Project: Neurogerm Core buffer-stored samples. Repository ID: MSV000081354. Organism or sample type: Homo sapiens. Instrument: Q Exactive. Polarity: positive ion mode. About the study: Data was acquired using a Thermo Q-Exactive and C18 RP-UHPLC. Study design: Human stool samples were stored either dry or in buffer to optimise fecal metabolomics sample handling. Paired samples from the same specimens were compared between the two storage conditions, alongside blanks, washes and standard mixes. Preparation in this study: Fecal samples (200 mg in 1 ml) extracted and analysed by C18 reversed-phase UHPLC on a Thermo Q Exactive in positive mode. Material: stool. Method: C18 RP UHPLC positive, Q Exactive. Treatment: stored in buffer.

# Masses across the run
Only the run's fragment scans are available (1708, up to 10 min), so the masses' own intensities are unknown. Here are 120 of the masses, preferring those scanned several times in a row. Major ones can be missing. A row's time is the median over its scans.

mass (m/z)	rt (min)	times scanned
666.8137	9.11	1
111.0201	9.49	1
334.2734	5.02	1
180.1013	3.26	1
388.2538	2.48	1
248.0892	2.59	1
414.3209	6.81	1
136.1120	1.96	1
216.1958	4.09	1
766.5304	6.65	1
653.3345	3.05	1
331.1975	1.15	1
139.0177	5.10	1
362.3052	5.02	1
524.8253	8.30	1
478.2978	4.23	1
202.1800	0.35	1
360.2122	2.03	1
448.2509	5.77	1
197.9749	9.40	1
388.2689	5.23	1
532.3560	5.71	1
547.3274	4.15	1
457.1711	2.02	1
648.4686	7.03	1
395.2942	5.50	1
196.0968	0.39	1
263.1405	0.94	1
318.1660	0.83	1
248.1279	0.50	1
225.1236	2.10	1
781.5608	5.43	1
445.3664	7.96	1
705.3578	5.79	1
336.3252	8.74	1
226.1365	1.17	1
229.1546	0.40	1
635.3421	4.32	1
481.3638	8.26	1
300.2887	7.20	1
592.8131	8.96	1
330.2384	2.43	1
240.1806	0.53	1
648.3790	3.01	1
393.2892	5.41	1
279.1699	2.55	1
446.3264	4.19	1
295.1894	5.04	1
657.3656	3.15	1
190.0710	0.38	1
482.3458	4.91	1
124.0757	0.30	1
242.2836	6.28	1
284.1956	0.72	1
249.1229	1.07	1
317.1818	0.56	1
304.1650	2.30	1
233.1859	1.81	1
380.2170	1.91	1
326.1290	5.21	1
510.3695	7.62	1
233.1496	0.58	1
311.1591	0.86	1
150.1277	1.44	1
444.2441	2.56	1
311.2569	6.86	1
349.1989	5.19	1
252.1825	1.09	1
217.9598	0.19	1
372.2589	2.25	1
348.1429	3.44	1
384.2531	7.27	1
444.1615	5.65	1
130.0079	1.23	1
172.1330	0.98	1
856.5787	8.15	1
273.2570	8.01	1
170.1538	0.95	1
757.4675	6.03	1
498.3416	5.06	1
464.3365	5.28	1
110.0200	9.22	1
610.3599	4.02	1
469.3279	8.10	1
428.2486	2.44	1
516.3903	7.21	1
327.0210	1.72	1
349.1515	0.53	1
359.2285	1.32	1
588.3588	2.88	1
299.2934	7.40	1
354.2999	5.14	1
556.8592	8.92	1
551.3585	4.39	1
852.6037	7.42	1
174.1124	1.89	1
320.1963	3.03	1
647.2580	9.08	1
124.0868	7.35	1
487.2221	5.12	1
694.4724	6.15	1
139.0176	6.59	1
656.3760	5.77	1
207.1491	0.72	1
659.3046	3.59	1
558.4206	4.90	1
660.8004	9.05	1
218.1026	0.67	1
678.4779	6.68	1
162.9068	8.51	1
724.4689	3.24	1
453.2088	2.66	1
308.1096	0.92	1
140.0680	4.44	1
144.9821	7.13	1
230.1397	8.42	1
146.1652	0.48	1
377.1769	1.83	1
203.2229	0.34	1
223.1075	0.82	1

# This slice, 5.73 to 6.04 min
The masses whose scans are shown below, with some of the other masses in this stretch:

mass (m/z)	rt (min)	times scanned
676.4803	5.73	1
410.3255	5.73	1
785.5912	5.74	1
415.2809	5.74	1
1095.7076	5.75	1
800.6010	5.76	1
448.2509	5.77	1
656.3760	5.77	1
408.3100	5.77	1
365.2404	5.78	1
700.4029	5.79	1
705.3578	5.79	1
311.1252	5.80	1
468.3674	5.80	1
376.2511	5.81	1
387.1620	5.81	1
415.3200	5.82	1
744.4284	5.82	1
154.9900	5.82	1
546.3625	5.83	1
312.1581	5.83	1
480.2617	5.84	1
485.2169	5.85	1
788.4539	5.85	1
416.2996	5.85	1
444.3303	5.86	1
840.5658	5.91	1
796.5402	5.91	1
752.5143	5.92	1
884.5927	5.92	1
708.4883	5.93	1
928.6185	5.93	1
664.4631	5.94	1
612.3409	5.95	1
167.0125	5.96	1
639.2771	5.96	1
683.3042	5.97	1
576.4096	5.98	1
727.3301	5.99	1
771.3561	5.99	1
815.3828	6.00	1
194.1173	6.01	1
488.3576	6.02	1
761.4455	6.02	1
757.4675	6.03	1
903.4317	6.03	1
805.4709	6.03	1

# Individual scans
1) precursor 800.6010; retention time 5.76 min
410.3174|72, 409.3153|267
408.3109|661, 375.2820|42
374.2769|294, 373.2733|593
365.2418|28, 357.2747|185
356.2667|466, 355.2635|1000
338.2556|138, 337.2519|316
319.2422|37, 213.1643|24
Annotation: Tentative composition C48H82NO8+. Another ion of the same compound would help confirm this.
Peaks: 408.3109 C24H42NO4+; 373.2733 C24H37O3+; 355.2635 C24H35O2+; 337.2519 C24H33O+

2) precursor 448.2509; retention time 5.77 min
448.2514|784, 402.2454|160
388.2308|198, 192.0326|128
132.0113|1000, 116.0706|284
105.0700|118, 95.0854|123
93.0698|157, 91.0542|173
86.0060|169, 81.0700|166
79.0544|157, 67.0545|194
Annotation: Level 4: C25H37NO4S | [M+H]+.
Peaks: 448.2514 precursor; 402.2454 C24H36NO2S+; 388.2308 C23H34NO2S+; 192.0326 C6H10NO4S+; 132.0113 C4H6NO2S+; 116.0706 C5H10NO2+; 105.0700 C8H9+; 95.0854 C7H11+; 93.0698 C7H9+; 91.0542 C7H7+; 86.0060 C3H4NS+; 81.0700 C6H9+; 79.0544 C6H7+; 67.0545 C5H7+

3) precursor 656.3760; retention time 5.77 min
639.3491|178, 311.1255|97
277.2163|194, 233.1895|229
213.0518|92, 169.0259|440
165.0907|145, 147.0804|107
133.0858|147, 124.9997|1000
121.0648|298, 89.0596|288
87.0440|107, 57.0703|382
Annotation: Neutral losses: NH3 to 639.3491. Fragments with one fitting formula: 121.0648 C8H9O+, 89.0596 C4H9O2+, 87.0440 C4H7O2+, 57.0703 C4H9+. Formula candidates: C30H59NO12P+ 0.24; C35H55NNaO9+ 0.13. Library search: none.

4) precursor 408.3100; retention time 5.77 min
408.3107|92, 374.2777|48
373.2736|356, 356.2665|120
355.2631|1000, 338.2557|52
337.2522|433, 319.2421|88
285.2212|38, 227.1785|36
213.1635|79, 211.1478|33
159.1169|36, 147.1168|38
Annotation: The ion is C24H42NO4+. Class: Steroids and steroid derivatives.
Peaks: 408.3107 precursor; 373.2736 C24H37O3+; 355.2631 C24H35O2+; 337.2522 C24H33O+; 319.2421 C24H31+; 213.1635 C16H21+

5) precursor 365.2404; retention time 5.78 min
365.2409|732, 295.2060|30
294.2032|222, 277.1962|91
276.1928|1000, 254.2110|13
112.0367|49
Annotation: C18H34N2NaO4+; most likely C18H34N2O4 as [M+Na]+. No structure assigned. Class: Carboxylic acids and derivatives.
Structure candidates for C18H34N2O4 [M+Na]+, most likely first: CCCCCCCCCCCC(=O)N(C)CC(=O)NC(C)C(=O)O (in silico): 0.16; something else: 0.84
Peaks: 365.2409 precursor; 294.2032 C15H29NNaO3+; 276.1928 C15H27NNaO2+; 112.0367 C3H7NNaO2+

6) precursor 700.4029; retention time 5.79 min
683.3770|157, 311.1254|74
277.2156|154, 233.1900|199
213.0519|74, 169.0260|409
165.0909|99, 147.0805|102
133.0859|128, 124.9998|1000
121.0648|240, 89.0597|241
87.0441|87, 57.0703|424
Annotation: Neutral losses: NH3 to 683.3770. Fragments with one fitting formula: 133.0859 C6H13O3+, 121.0648 C8H9O+, 89.0597 C4H9O2+, 87.0441 C4H7O2+, 57.0703 C4H9+. Formula candidates: C37H59NNaO10+ 0.33. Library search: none.

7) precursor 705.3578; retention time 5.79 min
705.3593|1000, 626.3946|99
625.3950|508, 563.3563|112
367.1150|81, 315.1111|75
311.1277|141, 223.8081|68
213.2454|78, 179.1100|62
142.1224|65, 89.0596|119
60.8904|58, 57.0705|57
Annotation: C32H59NaO13P+; most likely C32H59O13P as [M+Na]+. No structure assigned. Another ion of the same compound would help confirm this.
Peaks: 705.3593 precursor; 625.3950 C32H58NaO10+; 311.1277 C19H19O4+; 89.0596 C4H9O2+; 57.0705 C4H9+

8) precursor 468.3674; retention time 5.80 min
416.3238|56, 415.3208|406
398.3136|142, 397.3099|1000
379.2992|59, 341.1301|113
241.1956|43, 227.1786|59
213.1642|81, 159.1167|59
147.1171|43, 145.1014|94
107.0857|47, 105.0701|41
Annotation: [M+NH4]+, C27H46O5, C12CC(O)CCC1(C)C1CC(O)C3(C)C(C(C)CCCC(C)C(=O)O)CCC3C1C(O)C2, trihydroxycholestanoic acid [level 2]. (Lipids and lipid-like molecules > Steroids and steroid derivatives).
Peaks: 415.3208 C27H43O3+; 397.3099 C27H41O2+; 379.2992 C27H39O+; 241.1956 C18H25+; 227.1786 C17H23+; 213.1642 C16H21+; 159.1167 C12H15+; 147.1171 C11H15+; 145.1014 C11H13+; 107.0857 C8H11+; 105.0701 C8H9+

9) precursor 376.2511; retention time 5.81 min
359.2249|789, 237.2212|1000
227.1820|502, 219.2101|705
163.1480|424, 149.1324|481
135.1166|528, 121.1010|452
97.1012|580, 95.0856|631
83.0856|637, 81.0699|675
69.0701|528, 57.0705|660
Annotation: C19H38NO4S+; most likely C19H37NO4S as [M+H]+. No structure assigned.
Peaks: 359.2249 C19H35O4S+; 237.2212 C16H29O+; 227.1820 C14H27S+; 219.2101 C16H27+; 163.1480 C12H19+; 149.1324 C11H17+; 135.1166 C10H15+; 121.1010 C9H13+; 97.1012 C7H13+; 95.0856 C7H11+; 83.0856 C6H11+; 81.0699 C6H9+; 69.0701 C5H9+; 57.0705 C4H9+

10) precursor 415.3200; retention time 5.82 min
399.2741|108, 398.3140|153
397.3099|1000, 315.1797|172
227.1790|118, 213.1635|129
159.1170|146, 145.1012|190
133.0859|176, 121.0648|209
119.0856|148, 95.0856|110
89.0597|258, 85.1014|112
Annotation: Comes out with scan 8, and the two masses fit one molecule, C27H46O5, as [M+NH4]+ there and [M+H-2H2O]+ here. So this ion is probably C27H43O3+.
Peaks: 397.3099 C27H41O2+; 227.1790 C17H23+; 213.1635 C16H21+; 159.1170 C12H15+; 145.1012 C11H13+; 121.0648 C8H9O+; 119.0856 C9H11+; 95.0856 C7H11+; 85.1014 C6H13+

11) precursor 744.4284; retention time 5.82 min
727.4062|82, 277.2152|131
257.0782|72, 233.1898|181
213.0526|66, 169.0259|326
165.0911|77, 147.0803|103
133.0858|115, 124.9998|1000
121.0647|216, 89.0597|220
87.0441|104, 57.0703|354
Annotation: Fragments with one fitting formula: 89.0597 C4H9O2+, 87.0441 C4H7O2+, 57.0703 C4H9+. Formula candidates: C34H67NO14P+ 0.21. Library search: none.

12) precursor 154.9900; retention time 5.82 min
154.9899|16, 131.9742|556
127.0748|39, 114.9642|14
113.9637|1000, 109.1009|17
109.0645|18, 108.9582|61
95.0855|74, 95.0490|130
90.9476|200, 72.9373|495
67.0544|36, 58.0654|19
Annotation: Reads as inorganic or metal-containing ion.

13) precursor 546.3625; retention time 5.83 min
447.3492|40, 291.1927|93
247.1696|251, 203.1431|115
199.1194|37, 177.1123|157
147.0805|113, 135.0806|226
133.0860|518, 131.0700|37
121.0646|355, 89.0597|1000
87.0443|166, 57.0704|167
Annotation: C28H52NO9+; most likely C28H48O9 as [M+NH4]+. No structure assigned.
Peaks: 247.1696 C16H23O2+; 203.1431 C14H19O+; 177.1123 C8H17O4+; 147.0805 C10H11O+; 135.0806 C9H11O+; 133.0860 C6H13O3+; 121.0646 C8H9O+; 89.0597 C4H9O2+; 87.0443 C4H7O2+; 57.0704 C4H9+

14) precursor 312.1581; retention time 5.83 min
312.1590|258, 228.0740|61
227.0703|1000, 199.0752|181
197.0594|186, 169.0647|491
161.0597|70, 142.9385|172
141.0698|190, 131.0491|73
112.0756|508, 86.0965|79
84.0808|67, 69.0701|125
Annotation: Likely Piperettine, O=C(C=CC=CC=Cc1ccc2c(c1)OCO2)N1CCCCC1 (C19H21NO3, [M+H]+). Class: Benzodioxoles.
Structure candidates for C19H21NO3 [M+H]+, most likely first: Piperettine, O=C(C=CC=CC=Cc1ccc2c(c1)OCO2)N1CCCCC1: 0.72; something else: 0.28
Peaks: 312.1590 precursor; 227.0703 C14H11O3+ (piece *C(=O)C=CC=CC=Cc1ccc2c(c1)OCO2); 199.0752 C13H11O2+ (piece *C=CC=CC=Cc1ccc2c(c1)OCO2); 197.0594 C13H9O2+; 169.0647 C12H9O+; 161.0597 C10H9O2+; 141.0698 C11H9+; 131.0491 C9H7O+; 112.0756 C6H10NO+ (piece *C(=O)N1CCCCC1); 86.0965 C5H12N+ (piece *N1CCCCC1); 84.0808 C5H10N+ tetrahydropyridinium (piperidine type); 69.0701 C5H9+

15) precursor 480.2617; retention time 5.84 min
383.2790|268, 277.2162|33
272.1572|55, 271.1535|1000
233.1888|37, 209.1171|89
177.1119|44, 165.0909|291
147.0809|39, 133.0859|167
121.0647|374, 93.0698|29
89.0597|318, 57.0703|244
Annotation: C22H42NO8S+; most likely C22H38O8S as [M+NH4]+. No structure assigned. Class: Benzene and substituted derivatives.
Structure candidates for C22H38O8S [M+NH4]+, most likely first: CC(C)(C)CC(C)(C)c1ccc(OCCOCCOCCOCCOS(=O)(=O)O)cc1 (in silico): 0.22; something else: 0.78
Peaks: 383.2790 C22H39O5+; 271.1535 C14H23O5+; 209.1171 C12H17O3+; 177.1119 C8H17O4+; 165.0909 C10H13O2+; 133.0859 C6H13O3+; 121.0647 C8H9O+; 89.0597 C4H9O2+; 57.0703 C4H9+

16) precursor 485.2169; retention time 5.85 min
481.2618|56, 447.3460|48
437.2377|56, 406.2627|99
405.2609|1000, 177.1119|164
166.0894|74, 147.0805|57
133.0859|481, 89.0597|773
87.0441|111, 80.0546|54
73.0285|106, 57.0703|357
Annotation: Elutes with scan 15, and together they fit one molecule, C22H38O8S, as [M+NH4]+ there and [M+Na]+ here. So this ion is probably C22H38NaO8S+.
Peaks: 405.2609 C22H38NaO5+; 177.1119 C8H17O4+; 147.0805 C10H11O+; 133.0859 C6H13O3+; 89.0597 C4H9O2+; 87.0441 C4H7O2+; 73.0285 C3H5O2+; 57.0703 C4H9+

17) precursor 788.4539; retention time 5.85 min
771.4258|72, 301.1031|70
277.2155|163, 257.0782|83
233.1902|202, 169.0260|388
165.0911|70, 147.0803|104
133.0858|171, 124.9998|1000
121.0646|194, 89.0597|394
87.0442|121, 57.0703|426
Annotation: Fragments with one fitting formula: 89.0597 C4H9O2+, 87.0442 C4H7O2+, 57.0703 C4H9+. Formula: undetermined. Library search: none.

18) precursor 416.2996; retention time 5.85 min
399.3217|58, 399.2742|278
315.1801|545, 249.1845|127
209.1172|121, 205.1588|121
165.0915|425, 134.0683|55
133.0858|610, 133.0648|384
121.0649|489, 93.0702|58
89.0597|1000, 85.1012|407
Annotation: C22H42NO6+; most likely C22H38O6 as [M+NH4]+. No structure assigned.
Peaks: 399.2742 C22H39O6+; 315.1801 C16H27O6+; 209.1172 C12H17O3+; 205.1588 C14H21O+; 165.0915 C10H13O2+; 133.0648 C9H9O+; 121.0649 C8H9O+; 93.0702 C7H9+; 85.1012 C6H13+

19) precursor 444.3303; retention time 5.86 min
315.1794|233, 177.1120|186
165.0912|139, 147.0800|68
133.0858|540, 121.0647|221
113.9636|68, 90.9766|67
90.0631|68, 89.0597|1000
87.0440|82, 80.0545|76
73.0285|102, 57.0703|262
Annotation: Likely CC(C)(C)CC(C)(C)c1ccc(OCCOCCOCCOCCOCCO)cc1 (C24H42O6, [M+NH4]+). Class: Benzene and substituted derivatives.
Structure candidates for C24H42O6 [M+NH4]+, most likely first: CC(C)(C)CC(C)(C)c1ccc(OCCOCCOCCOCCOCCO)cc1: 0.74; something else: 0.26
Peaks: 315.1794 C16H27O6+ (piece *c1ccc(OCCOCCOCCOCCOCCO)cc1); 165.0912 C10H13O2+; 147.0800 C10H11O+; 121.0647 C8H9O+; 87.0440 C4H7O2+; 73.0285 C3H5O2+; 57.0703 C4H9+ (piece *C(C)(C)C)

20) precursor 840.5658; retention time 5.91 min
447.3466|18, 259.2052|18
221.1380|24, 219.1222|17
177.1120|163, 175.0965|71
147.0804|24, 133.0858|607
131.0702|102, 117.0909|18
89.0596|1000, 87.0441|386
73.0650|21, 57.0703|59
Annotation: Tentatively Triton X-100.14, CC(C)(C)CC(C)(C)c1ccc(OCCOCCOCCOCCOCCOCCOCCOCCOCCOCCOCCOCCOCCOCCO)cc1 (C42H78O15, [M+NH4]+).
Structure candidates for C42H78O15 [M+NH4]+, most likely first: Triton X-100.14, CC(C)(C)CC(C)(C)c1ccc(OCCOCCOCCOCCOCCOCCOCCOCCOCCOCCOCCOCCOCCOCCO)cc1: 0.59; CCCCCCCCc1ccc(OCCOCCOCCOCCOCCOCCOCCOCCOCCOCCOCCOCCOCCOCCO)cc1: 0.12; something else: 0.29
Peaks: 177.1120 C8H17O4+; 175.0965 C8H15O4+; 133.0858 C6H13O3+; 131.0702 C6H11O3+; 89.0596 C4H9O2+; 87.0441 C4H7O2+; 57.0703 C4H9+

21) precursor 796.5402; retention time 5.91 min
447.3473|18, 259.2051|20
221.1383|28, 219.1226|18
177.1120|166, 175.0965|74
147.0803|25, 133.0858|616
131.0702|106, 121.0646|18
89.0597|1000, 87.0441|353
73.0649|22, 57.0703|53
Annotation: C40H78NO14+; most likely C40H74O14 as [M+NH4]+. No structure assigned. Class: Benzene and substituted derivatives.
Structure candidates for C40H74O14 [M+NH4]+, most likely first: Triton X-100.13, CC(C)(C)CC(C)(C)c1ccc(OCCOCCOCCOCCOCCOCCOCCOCCOCCOCCOCCOCCOCCO)cc1: 0.48; CCCCCCCCc1ccc(OCCOCCOCCOCCOCCOCCOCCOCCOCCOCCOCCOCCOCCO)cc1: 0.15; something else: 0.37
Peaks: 177.1120 C8H17O4+; 175.0965 C8H15O4+; 133.0858 C6H13O3+; 131.0702 C6H11O3+; 89.0597 C4H9O2+; 87.0441 C4H7O2+; 57.0703 C4H9+

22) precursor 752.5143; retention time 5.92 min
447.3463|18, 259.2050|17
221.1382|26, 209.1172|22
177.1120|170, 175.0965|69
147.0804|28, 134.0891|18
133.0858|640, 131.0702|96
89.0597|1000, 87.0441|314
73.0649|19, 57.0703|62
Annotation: Likely CC(C)(C)CC(C)(C)c1ccc(OCCOCCOCCOCCOCCOCCOCCOCCOCCOCCOCCOCCO)cc1 (C38H70O13, [M+NH4]+). Class: Benzene and substituted derivatives.
Structure candidates for C38H70O13 [M+NH4]+, most likely first: CC(C)(C)CC(C)(C)c1ccc(OCCOCCOCCOCCOCCOCCOCCOCCOCCOCCOCCOCCO)cc1: 0.73; CCCCCCCCc1ccc(OCCOCCOCCOCCOCCOCCOCCOCCOCCOCCOCCOCCO)cc1: 0.04; something else: 0.23
Peaks: 177.1120 C8H17O4+ (piece *CCOCCOCCOCCO); 175.0965 C8H15O4+; 133.0858 C6H13O3+ (piece *CCOCCOCCO); 131.0702 C6H11O3+; 89.0597 C4H9O2+ (piece *CCOCCO); 87.0441 C4H7O2+; 57.0703 C4H9+ (piece *C(C)(C)C)

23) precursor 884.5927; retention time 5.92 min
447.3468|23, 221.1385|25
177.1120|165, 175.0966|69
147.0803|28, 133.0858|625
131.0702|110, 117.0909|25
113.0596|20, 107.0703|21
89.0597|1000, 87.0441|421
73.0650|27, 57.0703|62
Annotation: Tentatively CC(C)(C)CC(C)(C)c1ccc(OCCOCCOCCOCCOCCOCCOCCOCCOCCOCCOCCOCCOCCOCCOCCO)cc1 (C44H82O16, [M+NH4]+).
Structure candidates for C44H82O16 [M+NH4]+, most likely first: CC(C)(C)CC(C)(C)c1ccc(OCCOCCOCCOCCOCCOCCOCCOCCOCCOCCOCCOCCOCCOCCOCCO)cc1: 0.54; something else: 0.46
Peaks: 177.1120 C8H17O4+; 175.0966 C8H15O4+; 133.0858 C6H13O3+; 131.0702 C6H11O3+; 89.0597 C4H9O2+; 87.0441 C4H7O2+; 57.0703 C4H9+

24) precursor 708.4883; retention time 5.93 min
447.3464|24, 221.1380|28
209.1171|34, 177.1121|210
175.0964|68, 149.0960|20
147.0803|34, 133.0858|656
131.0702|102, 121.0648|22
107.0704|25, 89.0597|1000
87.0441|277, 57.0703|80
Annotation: Tentatively Octoxynol-11, CC(C)(C)CC(C)(C)c1ccc(OCCOCCOCCOCCOCCOCCOCCOCCOCCOCCOCCO)cc1 (C36H66O12, [M+NH4]+). Class: Benzene and substituted derivatives.
Structure candidates for C36H66O12 [M+NH4]+, most likely first: Octoxynol-11, CC(C)(C)CC(C)(C)c1ccc(OCCOCCOCCOCCOCCOCCOCCOCCOCCOCCOCCO)cc1: 0.64; something else: 0.36
Peaks: 177.1121 C8H17O4+; 175.0964 C8H15O4+; 133.0858 C6H13O3+; 131.0702 C6H11O3+; 89.0597 C4H9O2+; 87.0441 C4H7O2+; 57.0703 C4H9+

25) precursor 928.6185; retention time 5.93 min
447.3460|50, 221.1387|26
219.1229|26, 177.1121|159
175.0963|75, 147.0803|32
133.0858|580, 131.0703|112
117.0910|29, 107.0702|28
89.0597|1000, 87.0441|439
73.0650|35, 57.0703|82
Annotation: C46H90NO17+; most likely C46H86O17 as [M+NH4]+. No structure assigned.
Structure candidates for C46H86O17 [M+NH4]+, most likely first: CC(C)(C)CC(C)(C)c1ccc(OCCOCCOCCOCCOCCOCCOCCOCCOCCOCCOCCOCCOCCOCCOCCOCCO)cc1: 0.41; CCCCCCCCc1ccc(OCCOCCOCCOCCOCCOCCOCCOCCOCCOCCOCCOCCOCCOCCOCCOCCO)cc1: 0.06; something else: 0.53
Peaks: 447.3460 C28H47O4+; 177.1121 C8H17O4+; 175.0963 C8H15O4+; 133.0858 C6H13O3+; 131.0703 C6H11O3+; 89.0597 C4H9O2+; 87.0441 C4H7O2+; 57.0703 C4H9+

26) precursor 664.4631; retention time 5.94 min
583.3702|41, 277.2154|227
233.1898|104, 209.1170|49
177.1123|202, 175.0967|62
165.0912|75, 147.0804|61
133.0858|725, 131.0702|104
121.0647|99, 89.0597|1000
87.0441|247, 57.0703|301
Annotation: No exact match. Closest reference: Nonoxynol-9, CCCCCCCCCc1ccc(OCCOCCOCCOCCOCCOCCOCCOCCOCCO)cc1 ([M+NH4]+ 634.4525), shifted by +30.0106 (+CH2O). Likely C34H62O11, observed as [M+NH4]+. The link is tentative.
Peaks: 277.2154 C18H29O2+; 209.1170 C12H17O3+; 177.1123 C8H17O4+; 175.0967 C8H15O4+; 165.0912 C10H13O2+; 147.0804 C10H11O+; 133.0858 C6H13O3+; 131.0702 C6H11O3+; 121.0647 C8H9O+; 89.0597 C4H9O2+; 87.0441 C4H7O2+; 57.0703 C4H9+

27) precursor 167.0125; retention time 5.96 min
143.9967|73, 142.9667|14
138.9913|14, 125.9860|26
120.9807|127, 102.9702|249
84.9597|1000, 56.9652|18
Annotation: Reads as inorganic or metal-containing ion.

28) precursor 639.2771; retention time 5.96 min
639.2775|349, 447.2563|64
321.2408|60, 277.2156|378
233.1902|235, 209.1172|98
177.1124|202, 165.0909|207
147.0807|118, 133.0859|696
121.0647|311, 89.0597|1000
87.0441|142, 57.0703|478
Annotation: Fragments with one fitting formula: 133.0859 C6H13O3+, 89.0597 C4H9O2+, 87.0441 C4H7O2+, 57.0703 C4H9+. Formula candidates: C35H43O11+ 0.26; C33H44NaO11+ 0.09. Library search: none.

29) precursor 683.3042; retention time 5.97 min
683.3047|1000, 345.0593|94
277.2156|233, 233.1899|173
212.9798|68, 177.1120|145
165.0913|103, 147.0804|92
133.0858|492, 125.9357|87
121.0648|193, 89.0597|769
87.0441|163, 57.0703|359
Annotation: Fragments with one fitting formula: 121.0648 C8H9O+, 89.0597 C4H9O2+, 87.0441 C4H7O2+, 57.0703 C4H9+. Formula: undetermined. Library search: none.

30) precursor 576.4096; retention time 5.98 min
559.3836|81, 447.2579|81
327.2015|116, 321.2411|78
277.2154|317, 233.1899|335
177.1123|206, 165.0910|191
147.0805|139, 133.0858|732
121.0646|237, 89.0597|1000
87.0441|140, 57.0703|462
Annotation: Tentatively Anapoe-X-114, CC(C)(C)CC(C)(C)c1ccc(OCCOCCOCCOCCOCCOCCOCCOCCO)cc1 (C30H54O9, [M+NH4]+).
Structure candidates for C30H54O9 [M+NH4]+, most likely first: Anapoe-X-114, CC(C)(C)CC(C)(C)c1ccc(OCCOCCOCCOCCOCCOCCOCCOCCO)cc1: 0.54; CCCCCCCCc1ccc(OCCOCCOCCOCCOCCOCCOCCOCCO)cc1: 0.11; something else: 0.35
Peaks: 559.3836 C30H55O9+; 447.2579 C22H39O9+; 327.2015 C14H31O8+; 277.2154 C18H29O2+; 233.1899 C16H25O+; 177.1123 C8H17O4+; 165.0910 C10H13O2+; 147.0805 C10H11O+; 133.0858 C6H13O3+; 121.0646 C8H9O+; 89.0597 C4H9O2+; 87.0441 C4H7O2+; 57.0703 C4H9+

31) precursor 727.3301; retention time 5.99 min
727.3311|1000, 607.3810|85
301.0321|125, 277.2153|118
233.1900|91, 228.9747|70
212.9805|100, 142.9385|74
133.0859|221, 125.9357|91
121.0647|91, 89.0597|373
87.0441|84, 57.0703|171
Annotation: Fragments with one fitting formula: 133.0859 C6H13O3+, 89.0597 C4H9O2+, 87.0441 C4H7O2+, 57.0703 C4H9+. Formula: undetermined. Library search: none.

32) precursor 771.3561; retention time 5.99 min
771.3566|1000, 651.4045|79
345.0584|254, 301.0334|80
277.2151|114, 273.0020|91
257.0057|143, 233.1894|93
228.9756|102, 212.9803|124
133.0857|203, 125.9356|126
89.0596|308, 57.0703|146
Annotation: Fragments with one fitting formula: 89.0596 C4H9O2+, 57.0703 C4H9+. Formula: undetermined. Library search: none.

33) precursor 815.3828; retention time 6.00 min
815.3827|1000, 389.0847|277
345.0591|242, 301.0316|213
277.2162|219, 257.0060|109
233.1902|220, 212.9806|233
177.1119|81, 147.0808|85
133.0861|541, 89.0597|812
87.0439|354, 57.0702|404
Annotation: Fragments with one fitting formula: 133.0861 C6H13O3+, 89.0597 C4H9O2+, 87.0439 C4H7O2+, 57.0702 C4H9+. Formula: undetermined. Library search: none.

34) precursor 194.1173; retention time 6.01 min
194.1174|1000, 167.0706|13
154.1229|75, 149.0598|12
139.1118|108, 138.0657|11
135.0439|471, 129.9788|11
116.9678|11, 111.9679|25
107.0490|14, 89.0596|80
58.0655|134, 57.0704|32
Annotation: Tentatively (4-carboxyphenyl)methyl-trimethylazanium, C[N+](C)(C)Cc1ccc(C(=O)O)cc1 (C11H16NO2, [M]+).
Structure candidates for C11H16NO2 [M]+, most likely first: (4-carboxyphenyl)methyl-trimethylazanium, C[N+](C)(C)Cc1ccc(C(=O)O)cc1: 0.54; (3-carboxyphenyl)methyl-trimethylazanium, C[N+](C)(C)Cc1cccc(C(=O)O)c1: 0.06; something else: 0.40
Peaks: 194.1174 precursor; 139.1118 C9H15O+; 135.0439 C8H7O2+; 58.0655 C3H8N+; 57.0704 C4H9+

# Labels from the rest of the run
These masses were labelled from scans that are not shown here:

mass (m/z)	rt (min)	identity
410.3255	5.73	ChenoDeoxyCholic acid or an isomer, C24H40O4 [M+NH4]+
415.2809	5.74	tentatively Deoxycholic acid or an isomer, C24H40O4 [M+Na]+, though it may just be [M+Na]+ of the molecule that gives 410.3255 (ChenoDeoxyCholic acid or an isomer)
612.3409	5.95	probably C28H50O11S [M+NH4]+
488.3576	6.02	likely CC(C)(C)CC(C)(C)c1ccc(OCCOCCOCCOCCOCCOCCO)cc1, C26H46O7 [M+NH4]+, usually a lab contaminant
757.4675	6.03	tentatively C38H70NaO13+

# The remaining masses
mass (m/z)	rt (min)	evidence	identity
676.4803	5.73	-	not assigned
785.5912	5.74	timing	probably [2M+H]+ of the molecule that gives 410.3255 (ChenoDeoxyCholic acid or an isomer)
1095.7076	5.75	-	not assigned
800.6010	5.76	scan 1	tentatively C48H82NO8+
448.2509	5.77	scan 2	probably C25H37NO4S [M+H]+
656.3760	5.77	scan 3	not assigned
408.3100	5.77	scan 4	C24H42NO4+
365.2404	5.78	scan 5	probably C18H34N2O4 [M+Na]+
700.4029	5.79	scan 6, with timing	probably [M+NH4]+ of the molecule that gives 705.3578 (C32H59O13P)
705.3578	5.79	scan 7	probably C32H59O13P [M+Na]+
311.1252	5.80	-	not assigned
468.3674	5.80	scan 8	putatively trihydroxycholestanoic acid, C27H46O5 [M+NH4]+
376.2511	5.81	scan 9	probably C19H37NO4S [M+H]+
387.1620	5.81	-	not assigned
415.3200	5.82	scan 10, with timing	probably [M+H-2H2O]+ of the molecule that gives 468.3674 (putatively trihydroxycholestanoic acid)
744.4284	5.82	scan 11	not assigned
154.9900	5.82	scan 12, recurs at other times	probably an inorganic or metal-containing ion (perhaps background, or a peak's tail)
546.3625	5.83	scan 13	probably C28H48O9 [M+NH4]+
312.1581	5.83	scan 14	likely Piperettine, C19H21NO3 [M+H]+
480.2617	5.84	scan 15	probably C22H38O8S [M+NH4]+
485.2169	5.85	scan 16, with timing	probably [M+Na]+ of the molecule that gives 480.2617 (C22H38O8S)
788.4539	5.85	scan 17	not assigned
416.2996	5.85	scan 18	probably C22H38O6 [M+NH4]+
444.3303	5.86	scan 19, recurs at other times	likely CC(C)(C)CC(C)(C)c1ccc(OCCOCCOCCOCCOCCO)cc1, C24H42O6 [M+NH4]+, usually a lab contaminant (perhaps background, or a peak's tail)
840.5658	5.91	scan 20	tentatively Triton X-100.14, C42H78O15 [M+NH4]+, usually a lab contaminant
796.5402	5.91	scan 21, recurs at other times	probably C40H74O14 [M+NH4]+ (perhaps background, or a peak's tail)
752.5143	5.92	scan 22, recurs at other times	likely CC(C)(C)CC(C)(C)c1ccc(OCCOCCOCCOCCOCCOCCOCCOCCOCCOCCOCCOCCO)cc1, C38H70O13 [M+NH4]+, usually a lab contaminant (perhaps background, or a peak's tail)
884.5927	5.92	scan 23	tentatively CC(C)(C)CC(C)(C)c1ccc(OCCOCCOCCOCCOCCOCCOCCOCCOCCOCCOCCOCCOCCOCCOCCO)cc1, C44H82O16 [M+NH4]+, usually a lab contaminant
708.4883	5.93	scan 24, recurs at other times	tentatively Octoxynol-11, C36H66O12 [M+NH4]+, usually a lab contaminant (perhaps background, or a peak's tail)
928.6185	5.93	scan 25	probably C46H86O17 [M+NH4]+
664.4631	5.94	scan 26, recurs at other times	probably C34H62O11 [M+NH4]+ (perhaps background, or a peak's tail)
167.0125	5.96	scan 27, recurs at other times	probably an inorganic or metal-containing ion (perhaps background, or a peak's tail)
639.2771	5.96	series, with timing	probably [M+2Na-H]+ of the molecule that gives 612.3409 (C28H50O11S)
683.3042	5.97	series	probably a PEG-type polymer or detergent, in a series with steps of C2H4O
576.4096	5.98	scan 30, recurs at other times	tentatively Anapoe-X-114, C30H54O9 [M+NH4]+, usually a lab contaminant (perhaps background, or a peak's tail)
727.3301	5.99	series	probably a PEG-type polymer or detergent, in a series with steps of C2H4O
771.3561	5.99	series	probably a PEG-type polymer or detergent, in a series with steps of C2H4O
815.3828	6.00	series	probably a PEG-type polymer or detergent, in a series with steps of C2H4O
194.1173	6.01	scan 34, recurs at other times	tentatively (4-carboxyphenyl)methyl-trimethylazanium, C11H16NO2 [M]+, usually a lab contaminant (perhaps background, or a peak's tail)
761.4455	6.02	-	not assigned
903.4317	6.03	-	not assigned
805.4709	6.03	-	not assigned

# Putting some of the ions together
- At 5.73 min, 2 masses probably come from one molecule, ChenoDeoxyCholic acid or an isomer (C24H40O4): 410.3255 [M+NH4]+ and 785.5912 [2M+H]+.
- At 5.79 min, 2 masses probably come from one molecule, C32H59O13P: 705.3578 [M+Na]+ and 700.4029 [M+NH4]+.
- At 5.80 min, 2 masses probably come from one molecule, putatively trihydroxycholestanoic acid (C27H46O5): 468.3674 [M+NH4]+ and 415.3200 [M+H-2H2O]+.
- At 5.84 min, 2 masses probably come from one molecule, C22H38O8S: 480.2617 [M+NH4]+ and 485.2169 [M+Na]+.
- At 5.95 min, 2 masses probably come from one molecule, C28H50O11S: 612.3409 [M+NH4]+ and 639.2771 [M+2Na-H]+.